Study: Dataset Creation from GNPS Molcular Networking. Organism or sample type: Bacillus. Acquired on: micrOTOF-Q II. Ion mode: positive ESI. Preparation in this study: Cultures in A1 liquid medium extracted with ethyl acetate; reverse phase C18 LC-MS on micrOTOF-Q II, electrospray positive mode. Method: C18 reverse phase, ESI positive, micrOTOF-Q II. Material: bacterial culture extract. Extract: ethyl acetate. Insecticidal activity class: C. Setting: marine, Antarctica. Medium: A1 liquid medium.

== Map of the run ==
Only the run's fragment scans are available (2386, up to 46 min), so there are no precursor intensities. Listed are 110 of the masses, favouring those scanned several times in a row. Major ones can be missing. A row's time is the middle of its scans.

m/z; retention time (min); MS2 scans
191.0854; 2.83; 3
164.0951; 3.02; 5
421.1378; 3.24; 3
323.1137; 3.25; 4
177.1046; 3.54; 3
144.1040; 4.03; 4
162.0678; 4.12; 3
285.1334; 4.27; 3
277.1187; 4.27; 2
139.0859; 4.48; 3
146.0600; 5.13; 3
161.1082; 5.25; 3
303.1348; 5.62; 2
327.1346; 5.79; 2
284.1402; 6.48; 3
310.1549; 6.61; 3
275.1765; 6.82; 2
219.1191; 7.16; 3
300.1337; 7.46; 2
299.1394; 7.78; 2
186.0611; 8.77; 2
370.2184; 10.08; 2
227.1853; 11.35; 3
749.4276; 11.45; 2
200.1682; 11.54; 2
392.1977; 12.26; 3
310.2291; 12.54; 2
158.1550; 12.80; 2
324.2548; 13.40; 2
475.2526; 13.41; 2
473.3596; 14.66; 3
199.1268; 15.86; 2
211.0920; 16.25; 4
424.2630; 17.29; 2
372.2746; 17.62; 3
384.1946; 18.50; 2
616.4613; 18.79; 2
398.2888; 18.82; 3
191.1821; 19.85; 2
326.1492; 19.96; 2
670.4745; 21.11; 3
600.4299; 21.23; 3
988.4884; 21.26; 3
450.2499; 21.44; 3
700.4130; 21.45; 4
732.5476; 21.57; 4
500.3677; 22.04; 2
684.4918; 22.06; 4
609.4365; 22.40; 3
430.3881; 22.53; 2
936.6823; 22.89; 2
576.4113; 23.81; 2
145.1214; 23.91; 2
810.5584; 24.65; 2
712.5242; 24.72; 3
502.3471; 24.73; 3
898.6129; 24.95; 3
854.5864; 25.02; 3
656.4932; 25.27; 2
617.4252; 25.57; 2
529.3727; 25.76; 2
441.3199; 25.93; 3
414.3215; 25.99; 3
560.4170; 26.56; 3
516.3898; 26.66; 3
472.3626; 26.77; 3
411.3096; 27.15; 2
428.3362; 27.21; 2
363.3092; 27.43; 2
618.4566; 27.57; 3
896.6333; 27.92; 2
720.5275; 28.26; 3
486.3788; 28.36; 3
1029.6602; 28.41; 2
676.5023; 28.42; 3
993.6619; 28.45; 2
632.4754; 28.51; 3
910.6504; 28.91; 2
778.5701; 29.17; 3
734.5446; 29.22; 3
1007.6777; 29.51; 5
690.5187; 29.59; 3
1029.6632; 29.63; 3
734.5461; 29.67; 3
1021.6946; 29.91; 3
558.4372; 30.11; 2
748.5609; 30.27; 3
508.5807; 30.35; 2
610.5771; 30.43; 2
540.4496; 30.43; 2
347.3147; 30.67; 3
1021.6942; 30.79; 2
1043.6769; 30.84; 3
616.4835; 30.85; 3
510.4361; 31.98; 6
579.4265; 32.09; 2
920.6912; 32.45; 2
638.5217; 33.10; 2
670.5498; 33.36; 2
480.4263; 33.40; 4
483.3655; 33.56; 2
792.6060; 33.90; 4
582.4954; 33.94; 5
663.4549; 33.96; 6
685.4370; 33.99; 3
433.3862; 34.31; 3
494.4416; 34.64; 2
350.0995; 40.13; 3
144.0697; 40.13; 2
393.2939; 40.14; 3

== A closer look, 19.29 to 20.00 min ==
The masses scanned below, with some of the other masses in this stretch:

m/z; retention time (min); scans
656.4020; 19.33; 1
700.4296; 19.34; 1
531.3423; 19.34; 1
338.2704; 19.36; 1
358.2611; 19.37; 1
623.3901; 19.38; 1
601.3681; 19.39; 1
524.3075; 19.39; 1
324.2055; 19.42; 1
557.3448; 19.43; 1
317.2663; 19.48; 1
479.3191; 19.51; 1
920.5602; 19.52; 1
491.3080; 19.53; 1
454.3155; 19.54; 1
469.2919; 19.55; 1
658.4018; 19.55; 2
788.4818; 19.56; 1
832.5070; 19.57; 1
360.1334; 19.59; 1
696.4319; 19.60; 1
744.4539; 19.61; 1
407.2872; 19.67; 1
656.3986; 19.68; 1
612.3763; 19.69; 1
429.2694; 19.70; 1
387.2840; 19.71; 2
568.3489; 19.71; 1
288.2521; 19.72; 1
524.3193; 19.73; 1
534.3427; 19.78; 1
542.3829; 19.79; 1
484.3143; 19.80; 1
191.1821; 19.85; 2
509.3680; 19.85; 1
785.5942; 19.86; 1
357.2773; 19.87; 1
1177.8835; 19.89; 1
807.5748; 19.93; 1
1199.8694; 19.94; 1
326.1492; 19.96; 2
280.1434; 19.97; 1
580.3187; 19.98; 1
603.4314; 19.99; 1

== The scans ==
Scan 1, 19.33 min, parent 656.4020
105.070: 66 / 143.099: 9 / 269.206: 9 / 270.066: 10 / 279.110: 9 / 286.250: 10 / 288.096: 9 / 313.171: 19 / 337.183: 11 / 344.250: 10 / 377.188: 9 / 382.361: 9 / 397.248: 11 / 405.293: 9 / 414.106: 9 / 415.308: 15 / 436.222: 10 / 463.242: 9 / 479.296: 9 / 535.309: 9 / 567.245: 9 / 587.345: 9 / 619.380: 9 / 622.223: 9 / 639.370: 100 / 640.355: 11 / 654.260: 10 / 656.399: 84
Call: Losses from the precursor: NH3 to 639.370.

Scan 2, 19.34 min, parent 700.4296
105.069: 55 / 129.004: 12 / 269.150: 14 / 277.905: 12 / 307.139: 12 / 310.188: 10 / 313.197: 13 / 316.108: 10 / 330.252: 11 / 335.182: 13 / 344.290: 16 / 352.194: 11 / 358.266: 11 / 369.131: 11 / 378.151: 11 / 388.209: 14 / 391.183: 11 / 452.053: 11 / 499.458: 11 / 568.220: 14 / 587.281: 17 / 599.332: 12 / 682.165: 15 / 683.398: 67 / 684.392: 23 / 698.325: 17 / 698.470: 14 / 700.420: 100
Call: Losses from the precursor: NH3 to 683.398. Formula candidates: C36H62NO12+, score 0.11.

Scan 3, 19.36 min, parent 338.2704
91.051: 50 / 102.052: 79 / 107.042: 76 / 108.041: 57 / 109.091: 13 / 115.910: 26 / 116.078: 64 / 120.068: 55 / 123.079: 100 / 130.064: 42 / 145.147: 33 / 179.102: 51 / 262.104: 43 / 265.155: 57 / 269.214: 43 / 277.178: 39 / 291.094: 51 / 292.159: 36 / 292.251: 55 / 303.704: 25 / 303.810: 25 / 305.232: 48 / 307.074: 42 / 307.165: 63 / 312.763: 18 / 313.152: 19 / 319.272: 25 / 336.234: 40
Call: Ion formula probably C20H36NO3+. Much of the strong signal is not assigned to this ion.

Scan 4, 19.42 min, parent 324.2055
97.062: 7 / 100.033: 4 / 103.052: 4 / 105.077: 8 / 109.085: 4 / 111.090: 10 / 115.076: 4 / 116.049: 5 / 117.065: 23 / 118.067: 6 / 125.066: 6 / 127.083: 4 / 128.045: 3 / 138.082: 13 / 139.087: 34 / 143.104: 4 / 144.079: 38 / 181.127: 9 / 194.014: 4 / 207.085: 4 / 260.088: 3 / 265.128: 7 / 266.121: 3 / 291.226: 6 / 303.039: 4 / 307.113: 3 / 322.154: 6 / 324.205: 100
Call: Losses from the precursor: C3H9N to 265.128. Small ions: 115.076 C6H11O2+.

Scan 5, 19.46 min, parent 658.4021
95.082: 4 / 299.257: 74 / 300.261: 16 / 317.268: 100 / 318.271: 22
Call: Ion formula probably C30H60NO14+.
Fragment ions:
299.257 C18H35O3+
317.268 C18H37O4+

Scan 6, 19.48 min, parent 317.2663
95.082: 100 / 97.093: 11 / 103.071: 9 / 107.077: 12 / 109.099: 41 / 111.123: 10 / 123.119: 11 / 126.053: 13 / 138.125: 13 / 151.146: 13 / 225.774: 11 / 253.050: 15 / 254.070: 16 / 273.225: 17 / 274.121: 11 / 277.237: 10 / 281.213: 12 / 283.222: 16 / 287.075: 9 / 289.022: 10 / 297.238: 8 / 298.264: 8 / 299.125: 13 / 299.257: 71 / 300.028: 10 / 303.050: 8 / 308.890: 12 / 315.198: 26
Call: Ion formula probably C18H37O4+. Much of the strong signal is not assigned to this ion.

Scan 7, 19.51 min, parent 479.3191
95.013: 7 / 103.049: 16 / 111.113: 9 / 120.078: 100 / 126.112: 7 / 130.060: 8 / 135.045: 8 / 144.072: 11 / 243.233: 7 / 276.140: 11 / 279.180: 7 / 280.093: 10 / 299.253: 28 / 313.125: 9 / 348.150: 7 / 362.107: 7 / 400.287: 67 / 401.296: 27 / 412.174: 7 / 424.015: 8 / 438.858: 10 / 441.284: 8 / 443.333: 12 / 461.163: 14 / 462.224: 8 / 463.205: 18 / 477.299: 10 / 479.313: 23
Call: Losses from the precursor: C6H12O6 to 299.253.

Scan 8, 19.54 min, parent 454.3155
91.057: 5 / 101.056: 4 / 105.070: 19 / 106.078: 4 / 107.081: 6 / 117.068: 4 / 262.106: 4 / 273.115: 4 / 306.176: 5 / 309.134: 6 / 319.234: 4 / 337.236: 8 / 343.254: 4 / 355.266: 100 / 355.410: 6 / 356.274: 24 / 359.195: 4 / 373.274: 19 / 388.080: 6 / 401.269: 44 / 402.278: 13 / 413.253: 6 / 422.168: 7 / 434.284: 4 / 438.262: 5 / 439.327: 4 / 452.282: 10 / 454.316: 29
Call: Ion formula probably C25H44NO6+. Confidence 0.60.
Fragment ions:
105.070 C8H9+
337.236 C20H33O4+
356.274 C20H38NO4+ (loss of C5H6O2)
373.274 C24H37O3+
401.269 C25H37O4+ (loss of 2 H2O + NH3)
454.316 precursor

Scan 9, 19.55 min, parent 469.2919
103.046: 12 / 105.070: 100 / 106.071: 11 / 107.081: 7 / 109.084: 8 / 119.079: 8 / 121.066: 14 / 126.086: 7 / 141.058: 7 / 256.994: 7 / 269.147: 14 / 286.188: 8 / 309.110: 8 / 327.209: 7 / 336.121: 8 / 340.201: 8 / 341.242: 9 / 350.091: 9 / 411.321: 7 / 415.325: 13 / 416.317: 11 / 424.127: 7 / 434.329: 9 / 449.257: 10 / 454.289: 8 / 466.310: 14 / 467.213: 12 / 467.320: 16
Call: Ion formula probably C27H42NaO5+. This ion alone may not settle the call. Confidence 0.78.
Fragment ions:
105.070 C8H9+
269.147 C16H22NaO2+
327.209 C25H27+

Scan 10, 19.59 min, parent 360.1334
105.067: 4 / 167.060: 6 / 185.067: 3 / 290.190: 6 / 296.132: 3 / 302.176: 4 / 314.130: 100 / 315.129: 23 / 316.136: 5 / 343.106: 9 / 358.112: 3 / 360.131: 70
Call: Formula candidates: C18H19FN3O4+, score 0.33.

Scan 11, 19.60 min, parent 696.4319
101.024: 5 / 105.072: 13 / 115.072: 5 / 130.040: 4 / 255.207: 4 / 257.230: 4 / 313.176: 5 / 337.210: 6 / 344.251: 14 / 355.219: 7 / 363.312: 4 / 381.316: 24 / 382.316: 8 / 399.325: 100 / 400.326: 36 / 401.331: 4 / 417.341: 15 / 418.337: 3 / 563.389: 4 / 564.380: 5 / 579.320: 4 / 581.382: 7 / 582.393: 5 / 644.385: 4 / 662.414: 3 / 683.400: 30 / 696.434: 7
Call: Ion formula probably C37H62NO11+. Confidence 0.58.
Fragment ions:
101.024 C4H5O3+
313.176 C20H25O3+
381.316 C27H41O+
399.325 C27H43O2+
563.389 C33H55O7+
582.393 C32H56NO8+
696.434 precursor

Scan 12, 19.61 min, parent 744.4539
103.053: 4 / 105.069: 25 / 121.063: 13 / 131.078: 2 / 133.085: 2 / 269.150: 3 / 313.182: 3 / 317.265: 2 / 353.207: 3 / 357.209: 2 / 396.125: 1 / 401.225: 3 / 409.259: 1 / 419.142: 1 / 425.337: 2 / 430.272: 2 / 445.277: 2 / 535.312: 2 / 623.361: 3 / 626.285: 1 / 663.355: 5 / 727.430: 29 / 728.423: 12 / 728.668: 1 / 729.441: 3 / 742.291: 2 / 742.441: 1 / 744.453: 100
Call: Formula candidates: C38H66NO13+, score 0.52. If right, neutral C38H62O13, [M+NH4]+. Under C38H66NO13+: fragment formulas: 728.423 C37H62NO13+, 727.430 C38H63O13+, 623.361 C30H55O13+, 535.312 C26H47O11+, 445.277 C23H41O8+, 425.337 C29H45O2+, 409.259 C23H37O6+, 401.225 C31H29+, 357.209 C15H33O9+, 353.207 C23H29O3+, 317.265 C18H37O4+, 269.150 C18H21O2+, 133.085 C6H13O3+, 121.063 C8H9O+, 105.069 C8H9+, 103.053 C8H7+.

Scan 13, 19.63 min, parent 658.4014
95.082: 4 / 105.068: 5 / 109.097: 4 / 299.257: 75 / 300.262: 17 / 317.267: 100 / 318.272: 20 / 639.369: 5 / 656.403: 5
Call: Ion formula probably C30H60NO14+.
Fragment ions:
105.068 C8H9+
299.257 C18H35O3+
317.267 C18H37O4+

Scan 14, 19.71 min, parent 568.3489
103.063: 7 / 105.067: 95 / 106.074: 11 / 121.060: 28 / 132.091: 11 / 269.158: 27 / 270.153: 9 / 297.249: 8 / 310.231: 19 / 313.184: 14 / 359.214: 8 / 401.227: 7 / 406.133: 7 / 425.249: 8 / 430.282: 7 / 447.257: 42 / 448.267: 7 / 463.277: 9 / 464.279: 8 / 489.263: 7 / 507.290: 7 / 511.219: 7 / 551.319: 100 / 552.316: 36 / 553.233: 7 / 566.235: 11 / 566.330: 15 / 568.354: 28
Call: Losses from the precursor: NH3 to 551.319.

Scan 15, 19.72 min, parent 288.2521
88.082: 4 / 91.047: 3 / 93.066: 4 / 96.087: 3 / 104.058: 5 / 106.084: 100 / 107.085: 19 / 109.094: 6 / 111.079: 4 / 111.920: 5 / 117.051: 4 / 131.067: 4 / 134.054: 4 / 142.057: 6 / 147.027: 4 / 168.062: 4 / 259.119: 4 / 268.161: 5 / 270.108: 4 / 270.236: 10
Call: Ion C16H34NO3+, likely [M+H]+ of C16H33NO3; structure open. Confidence 0.88.
Fragment ions:
106.084 C4H12NO2+
Possible structures for C16H33NO3 [M+H]+ (probability):
32% Lauryl diethanolamide, CCCCCCCCCCCC(=O)N(CCO)CCO
68% not listed

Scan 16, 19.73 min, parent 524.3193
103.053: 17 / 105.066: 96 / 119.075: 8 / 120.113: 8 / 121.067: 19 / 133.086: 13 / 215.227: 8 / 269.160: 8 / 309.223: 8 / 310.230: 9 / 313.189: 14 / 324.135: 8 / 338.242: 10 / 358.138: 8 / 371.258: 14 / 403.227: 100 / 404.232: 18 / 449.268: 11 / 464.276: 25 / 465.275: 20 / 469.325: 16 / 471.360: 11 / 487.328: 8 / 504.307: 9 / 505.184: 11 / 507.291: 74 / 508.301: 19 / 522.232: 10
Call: Losses from the precursor: NH3 to 507.291. Small ions: 120.113 C4H14N3O+.

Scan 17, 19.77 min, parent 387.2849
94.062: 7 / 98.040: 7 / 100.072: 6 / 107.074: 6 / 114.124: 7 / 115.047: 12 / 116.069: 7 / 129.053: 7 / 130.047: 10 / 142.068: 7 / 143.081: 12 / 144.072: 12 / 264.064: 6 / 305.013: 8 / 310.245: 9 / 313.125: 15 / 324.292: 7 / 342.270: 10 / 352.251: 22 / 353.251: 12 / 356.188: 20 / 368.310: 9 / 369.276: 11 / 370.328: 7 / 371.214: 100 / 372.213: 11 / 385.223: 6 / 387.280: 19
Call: Small ions: 116.069 C5H10NO2+.

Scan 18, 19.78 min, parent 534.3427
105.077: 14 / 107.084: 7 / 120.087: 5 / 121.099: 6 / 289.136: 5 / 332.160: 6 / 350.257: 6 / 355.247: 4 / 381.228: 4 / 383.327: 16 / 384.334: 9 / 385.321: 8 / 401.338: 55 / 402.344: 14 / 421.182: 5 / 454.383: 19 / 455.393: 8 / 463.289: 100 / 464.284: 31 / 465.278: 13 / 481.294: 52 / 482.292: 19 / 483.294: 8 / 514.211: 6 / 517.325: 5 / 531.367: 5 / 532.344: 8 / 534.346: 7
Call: Ion formula probably C27H52NO7S+. Confidence 0.89. Likely class: Steroids and steroid derivatives. A better scan would help confirm this.
Fragment ions:
107.084 C8H11+
121.099 C9H13+
401.338 C24H49O2S+
454.383 C27H52NO4+ (loss of SO3)
463.289 C27H43O4S+
464.284 C26H42NO4S+
481.294 C27H45O5S+ (loss of 2 H2O + NH3)
482.292 C26H44NO5S+

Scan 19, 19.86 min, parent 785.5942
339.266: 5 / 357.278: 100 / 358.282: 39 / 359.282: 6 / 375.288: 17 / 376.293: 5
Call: Composition C48H81O8+; not identified further. Confidence 1.00.
Fragment ions:
339.266 C24H35O+
357.278 C24H37O2+
375.288 C24H39O3+

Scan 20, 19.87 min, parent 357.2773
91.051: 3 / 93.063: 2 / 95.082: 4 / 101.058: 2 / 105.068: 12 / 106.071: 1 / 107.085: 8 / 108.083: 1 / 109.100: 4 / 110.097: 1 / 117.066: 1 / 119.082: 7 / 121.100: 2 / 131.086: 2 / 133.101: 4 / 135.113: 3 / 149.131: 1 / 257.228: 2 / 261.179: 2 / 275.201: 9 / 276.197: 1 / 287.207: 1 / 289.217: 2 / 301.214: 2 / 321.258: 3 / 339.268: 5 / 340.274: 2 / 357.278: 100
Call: Ion formula probably C24H37O2+. Confidence 0.59.
Fragment ions:
101.058 C5H9O2+
105.068 C8H9+
107.085 C8H11+
109.100 C8H13+
121.100 C9H13+
131.086 C10H11+
133.101 C10H13+
149.131 C11H17+
257.228 C19H29+
275.201 C18H27O2+ (loss of C6H10)
289.217 C19H29O2+ (loss of C5H8)
301.214 C20H29O2+ (loss of C4H8)
321.258 C24H33+ (loss of 2 H2O)
339.268 C24H35O+ (loss of H2O)
357.278 precursor

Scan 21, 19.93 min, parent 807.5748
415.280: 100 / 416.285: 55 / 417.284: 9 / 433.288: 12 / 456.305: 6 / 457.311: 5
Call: Composition C48H80NaO8+; not identified further. Confidence 0.97. Likely class: Steroids and steroid derivatives.

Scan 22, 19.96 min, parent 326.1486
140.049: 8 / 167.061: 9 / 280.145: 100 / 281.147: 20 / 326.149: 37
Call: Ion C18H20N3O3+, likely [M+H]+ of C18H19N3O3; structure open. Confidence 1.00.
Fragment ions:
140.049 C10H6N+
167.061 C11H7N2+
280.145 C17H18N3O+ (loss of CH2O2)
326.149 precursor
Possible structures for C18H19N3O3 [M+H]+ (probability):
9% CC(C)CC(NC(=O)c1cc2c(cn1)[nH]c1ccccc12)C(=O)O
5% CCC(C)C(NC(=O)c1cc2c(cn1)[nH]c1ccccc12)C(=O)O
86% not listed

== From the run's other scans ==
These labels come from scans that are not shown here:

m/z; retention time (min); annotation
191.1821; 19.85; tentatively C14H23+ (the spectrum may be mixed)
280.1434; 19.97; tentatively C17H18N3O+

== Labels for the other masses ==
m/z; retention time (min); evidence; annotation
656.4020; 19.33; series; likely a PEG-type polymer or detergent, one of a series with steps of C2H4O
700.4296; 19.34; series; likely a PEG-type polymer or detergent, one of a series with steps of C2H4O
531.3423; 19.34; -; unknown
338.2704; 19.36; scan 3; tentatively C20H36NO3+ (the spectrum may be mixed)
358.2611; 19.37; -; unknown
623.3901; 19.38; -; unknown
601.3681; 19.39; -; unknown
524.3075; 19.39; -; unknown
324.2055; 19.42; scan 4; unknown
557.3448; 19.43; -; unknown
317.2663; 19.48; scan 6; tentatively C18H37O4+ (the spectrum may be mixed)
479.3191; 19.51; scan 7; unknown
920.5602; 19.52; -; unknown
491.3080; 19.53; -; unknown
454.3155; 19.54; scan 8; tentatively C25H44NO6+
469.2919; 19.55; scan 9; tentatively C27H42NaO5+
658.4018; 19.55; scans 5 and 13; tentatively C30H60NO14+
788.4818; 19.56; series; likely a PEG-type polymer or detergent, one of a series with steps of C2H4O
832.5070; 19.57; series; likely a PEG-type polymer or detergent, one of a series with steps of C2H4O
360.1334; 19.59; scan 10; unknown
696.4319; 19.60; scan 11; tentatively C37H62NO11+
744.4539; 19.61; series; likely a PEG-type polymer or detergent, one of a series with steps of C2H4O
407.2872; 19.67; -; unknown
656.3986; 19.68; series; likely a PEG-type polymer or detergent, one of a series with steps of C2H4O
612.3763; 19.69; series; likely a PEG-type polymer or detergent, one of a series with steps of C2H4O
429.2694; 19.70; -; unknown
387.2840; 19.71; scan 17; unknown
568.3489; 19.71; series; likely a PEG-type polymer or detergent, one of a series with steps of C2H4O
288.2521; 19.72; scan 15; probably C16H33NO3 [M+H]+
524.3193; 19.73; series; likely a PEG-type polymer or detergent, one of a series with steps of C2H4O
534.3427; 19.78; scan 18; tentatively C27H52NO7S+
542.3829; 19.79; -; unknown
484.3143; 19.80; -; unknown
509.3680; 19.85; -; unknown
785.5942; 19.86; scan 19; C48H81O8+
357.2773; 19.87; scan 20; tentatively C24H37O2+
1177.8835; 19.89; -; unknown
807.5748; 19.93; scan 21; C48H80NaO8+
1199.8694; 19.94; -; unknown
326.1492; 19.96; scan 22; probably C18H19N3O3 [M+H]+
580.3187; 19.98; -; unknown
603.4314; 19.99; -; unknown